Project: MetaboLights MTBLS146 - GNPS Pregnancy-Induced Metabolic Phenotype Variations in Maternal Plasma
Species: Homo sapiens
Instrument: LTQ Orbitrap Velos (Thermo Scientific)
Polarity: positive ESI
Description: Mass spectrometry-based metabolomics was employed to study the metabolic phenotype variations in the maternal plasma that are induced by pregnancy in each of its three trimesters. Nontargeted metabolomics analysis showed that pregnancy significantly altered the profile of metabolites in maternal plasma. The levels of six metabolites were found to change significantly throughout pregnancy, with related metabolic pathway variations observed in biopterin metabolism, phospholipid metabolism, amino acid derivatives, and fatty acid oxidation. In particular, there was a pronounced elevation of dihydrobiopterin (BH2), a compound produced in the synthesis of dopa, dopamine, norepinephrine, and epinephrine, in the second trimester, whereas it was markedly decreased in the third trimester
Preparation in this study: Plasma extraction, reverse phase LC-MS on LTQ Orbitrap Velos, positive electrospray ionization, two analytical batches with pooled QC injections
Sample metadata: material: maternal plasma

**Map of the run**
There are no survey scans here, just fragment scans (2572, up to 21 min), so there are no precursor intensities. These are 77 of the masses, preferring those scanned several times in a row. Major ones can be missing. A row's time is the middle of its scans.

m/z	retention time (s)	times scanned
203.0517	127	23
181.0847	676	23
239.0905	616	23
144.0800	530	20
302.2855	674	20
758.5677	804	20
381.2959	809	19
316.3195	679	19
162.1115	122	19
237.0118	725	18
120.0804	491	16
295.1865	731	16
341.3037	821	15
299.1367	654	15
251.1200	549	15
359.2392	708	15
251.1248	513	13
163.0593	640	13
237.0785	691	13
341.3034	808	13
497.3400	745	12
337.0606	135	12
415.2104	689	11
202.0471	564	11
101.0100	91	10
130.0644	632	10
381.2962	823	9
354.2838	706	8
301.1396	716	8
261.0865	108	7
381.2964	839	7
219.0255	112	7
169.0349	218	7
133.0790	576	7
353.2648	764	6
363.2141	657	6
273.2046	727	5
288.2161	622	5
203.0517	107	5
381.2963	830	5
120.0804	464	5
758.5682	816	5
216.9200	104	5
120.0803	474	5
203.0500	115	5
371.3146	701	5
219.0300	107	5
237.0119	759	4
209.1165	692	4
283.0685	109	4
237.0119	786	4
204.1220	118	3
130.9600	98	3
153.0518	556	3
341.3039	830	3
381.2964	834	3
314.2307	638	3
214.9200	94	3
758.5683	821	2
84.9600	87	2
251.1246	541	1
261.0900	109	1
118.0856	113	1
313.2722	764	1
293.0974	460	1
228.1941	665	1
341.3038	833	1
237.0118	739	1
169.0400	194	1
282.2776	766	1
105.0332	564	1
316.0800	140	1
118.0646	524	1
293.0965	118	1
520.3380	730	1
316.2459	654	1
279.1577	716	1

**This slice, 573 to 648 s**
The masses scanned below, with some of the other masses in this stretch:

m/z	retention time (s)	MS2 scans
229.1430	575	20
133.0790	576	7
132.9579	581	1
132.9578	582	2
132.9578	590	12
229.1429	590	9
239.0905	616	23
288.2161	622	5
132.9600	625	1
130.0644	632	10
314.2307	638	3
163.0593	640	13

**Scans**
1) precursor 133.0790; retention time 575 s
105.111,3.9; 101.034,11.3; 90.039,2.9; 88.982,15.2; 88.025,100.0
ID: Best ion formula, uncertain: C5H13N2S+. A better scan would help confirm this. Much of the strong signal is not assigned to this ion.

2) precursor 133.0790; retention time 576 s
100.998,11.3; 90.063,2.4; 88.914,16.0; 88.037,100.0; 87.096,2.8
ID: Best ion formula, uncertain: C5H13N2S+. A better scan would help confirm this. Much of the strong signal is not assigned to this ion.

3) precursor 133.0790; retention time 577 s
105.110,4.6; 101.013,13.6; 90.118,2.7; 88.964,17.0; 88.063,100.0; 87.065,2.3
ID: Best ion formula, uncertain: C5H13N2S+. A better scan would help confirm this. Much of the strong signal is not assigned to this ion.

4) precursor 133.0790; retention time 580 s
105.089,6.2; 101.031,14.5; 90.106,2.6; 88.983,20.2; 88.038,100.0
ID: Best ion formula, uncertain: C5H13N2S+. A better scan would help confirm this. Much of the strong signal is not assigned to this ion.

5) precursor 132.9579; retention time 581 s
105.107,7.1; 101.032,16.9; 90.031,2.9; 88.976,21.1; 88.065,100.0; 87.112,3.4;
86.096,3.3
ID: Reads as inorganic or metal-containing ion. A better scan would help confirm this. (p = 0.65)

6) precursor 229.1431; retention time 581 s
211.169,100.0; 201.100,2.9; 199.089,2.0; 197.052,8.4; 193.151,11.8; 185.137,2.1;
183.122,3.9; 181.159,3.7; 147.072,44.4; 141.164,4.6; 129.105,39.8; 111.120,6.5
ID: Best ion formula, uncertain: C12H21O4+. A better scan would help confirm this. Much of the strong signal is not assigned to this ion.

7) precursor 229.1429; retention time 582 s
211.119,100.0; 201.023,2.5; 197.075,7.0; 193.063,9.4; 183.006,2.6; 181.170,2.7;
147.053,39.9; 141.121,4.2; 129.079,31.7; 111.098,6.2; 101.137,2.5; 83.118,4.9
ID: Ion formula C12H21O4+; adduct and structure open. A better scan would help confirm this. Much of the strong signal is not assigned to this ion.

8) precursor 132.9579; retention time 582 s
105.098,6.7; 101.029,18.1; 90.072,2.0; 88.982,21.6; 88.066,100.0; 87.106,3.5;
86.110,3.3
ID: Reads as inorganic or metal-containing ion. A better scan would help confirm this. (p = 0.70)

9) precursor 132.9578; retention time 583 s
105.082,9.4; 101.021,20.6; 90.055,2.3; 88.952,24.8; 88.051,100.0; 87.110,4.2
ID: Reads as inorganic or metal-containing ion. A better scan would help confirm this. (p = 0.68)

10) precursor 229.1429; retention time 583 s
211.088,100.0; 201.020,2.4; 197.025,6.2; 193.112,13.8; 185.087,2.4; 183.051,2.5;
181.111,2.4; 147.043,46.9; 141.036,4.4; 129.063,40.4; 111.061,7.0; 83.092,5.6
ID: Best ion formula, uncertain: C12H21O4+. A better scan would help confirm this. Much of the strong signal is not assigned to this ion.

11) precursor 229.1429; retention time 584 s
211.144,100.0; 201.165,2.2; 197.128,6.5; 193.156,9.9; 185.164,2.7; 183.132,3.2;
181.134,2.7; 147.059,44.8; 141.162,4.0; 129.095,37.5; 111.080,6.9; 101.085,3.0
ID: Best ion formula, uncertain: C12H21O4+. A better scan would help confirm this. Much of the strong signal is not assigned to this ion.

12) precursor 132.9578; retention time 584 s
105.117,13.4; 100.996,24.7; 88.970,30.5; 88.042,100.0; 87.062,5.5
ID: Reads as inorganic or metal-containing ion. A better scan would help confirm this. (p = 0.73)

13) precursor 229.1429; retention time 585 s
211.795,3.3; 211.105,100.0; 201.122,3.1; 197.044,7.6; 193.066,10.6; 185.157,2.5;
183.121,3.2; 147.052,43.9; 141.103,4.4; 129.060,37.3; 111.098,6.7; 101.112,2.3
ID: Best ion formula, uncertain: C12H21O4+. A better scan would help confirm this. Much of the strong signal is not assigned to this ion.

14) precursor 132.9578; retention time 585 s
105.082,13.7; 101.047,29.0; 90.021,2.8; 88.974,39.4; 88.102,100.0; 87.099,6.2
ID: Reads as inorganic or metal-containing ion. A better scan would help confirm this. (p = 0.75)

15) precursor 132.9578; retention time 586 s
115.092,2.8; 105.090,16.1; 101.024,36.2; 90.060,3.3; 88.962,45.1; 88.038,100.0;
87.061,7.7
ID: Reads as inorganic or metal-containing ion. A better scan would help confirm this. (p = 0.72)

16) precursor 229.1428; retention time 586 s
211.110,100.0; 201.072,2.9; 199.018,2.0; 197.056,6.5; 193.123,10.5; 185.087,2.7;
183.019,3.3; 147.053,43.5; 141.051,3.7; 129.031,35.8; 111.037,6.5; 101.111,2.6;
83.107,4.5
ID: Ion formula C12H21O4+; adduct and structure open. A better scan would help confirm this. Much of the strong signal is not assigned to this ion.

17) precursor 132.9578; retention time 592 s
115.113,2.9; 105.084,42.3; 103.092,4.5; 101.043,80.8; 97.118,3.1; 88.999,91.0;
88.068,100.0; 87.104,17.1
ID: Reads as inorganic or metal-containing ion. A better scan would help confirm this. (p = 0.72)

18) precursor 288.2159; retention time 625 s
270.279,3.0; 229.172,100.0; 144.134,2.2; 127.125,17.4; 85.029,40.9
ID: Best ion formula, uncertain: C15H30NO4+. A better scan would help confirm this. Much of the strong signal is not assigned to this ion.

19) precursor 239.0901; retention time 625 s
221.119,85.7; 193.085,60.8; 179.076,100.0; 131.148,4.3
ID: Best ion formula, uncertain: C12H15O5+. A better scan would help confirm this. Much of the strong signal is not assigned to this ion.

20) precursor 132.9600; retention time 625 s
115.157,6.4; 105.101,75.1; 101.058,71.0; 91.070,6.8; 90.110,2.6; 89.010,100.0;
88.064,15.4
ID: Reads as inorganic or metal-containing ion. A better scan would help confirm this. (p = 0.78)

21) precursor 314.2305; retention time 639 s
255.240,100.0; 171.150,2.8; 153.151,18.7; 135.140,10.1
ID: Best ion formula, uncertain: C17H32NO4+. A better scan would help confirm this. Much of the strong signal is not assigned to this ion.

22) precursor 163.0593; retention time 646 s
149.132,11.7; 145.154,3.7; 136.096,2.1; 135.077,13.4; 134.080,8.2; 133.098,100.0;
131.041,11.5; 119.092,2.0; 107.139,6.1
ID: Best ion formula, uncertain: C6H11O5+. A better scan would help confirm this. Much of the strong signal is not assigned to this ion.

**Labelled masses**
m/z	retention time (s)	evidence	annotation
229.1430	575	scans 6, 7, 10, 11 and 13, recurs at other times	tentatively C12H21O4+ (the spectrum may be mixed) (perhaps background, or a peak's tail)
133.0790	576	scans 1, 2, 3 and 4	tentatively C5H13N2S+ (the spectrum may be mixed)
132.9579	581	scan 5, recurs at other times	probably an inorganic or metal-containing ion (perhaps background, or a peak's tail)
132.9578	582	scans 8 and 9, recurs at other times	probably an inorganic or metal-containing ion (perhaps background, or a peak's tail)
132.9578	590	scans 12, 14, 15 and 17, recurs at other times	probably an inorganic or metal-containing ion (perhaps background, or a peak's tail)
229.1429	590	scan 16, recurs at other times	probably C12H21O4+ (the spectrum may be mixed) (perhaps background, or a peak's tail)
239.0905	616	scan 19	tentatively C12H15O5+ (the spectrum may be mixed)
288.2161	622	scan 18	tentatively C15H30NO4+ (the spectrum may be mixed)
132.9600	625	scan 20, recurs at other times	probably an inorganic or metal-containing ion (perhaps background, or a peak's tail)
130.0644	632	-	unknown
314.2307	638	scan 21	tentatively C17H32NO4+ (the spectrum may be mixed)
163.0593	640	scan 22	tentatively C6H11O5+ (the spectrum may be mixed)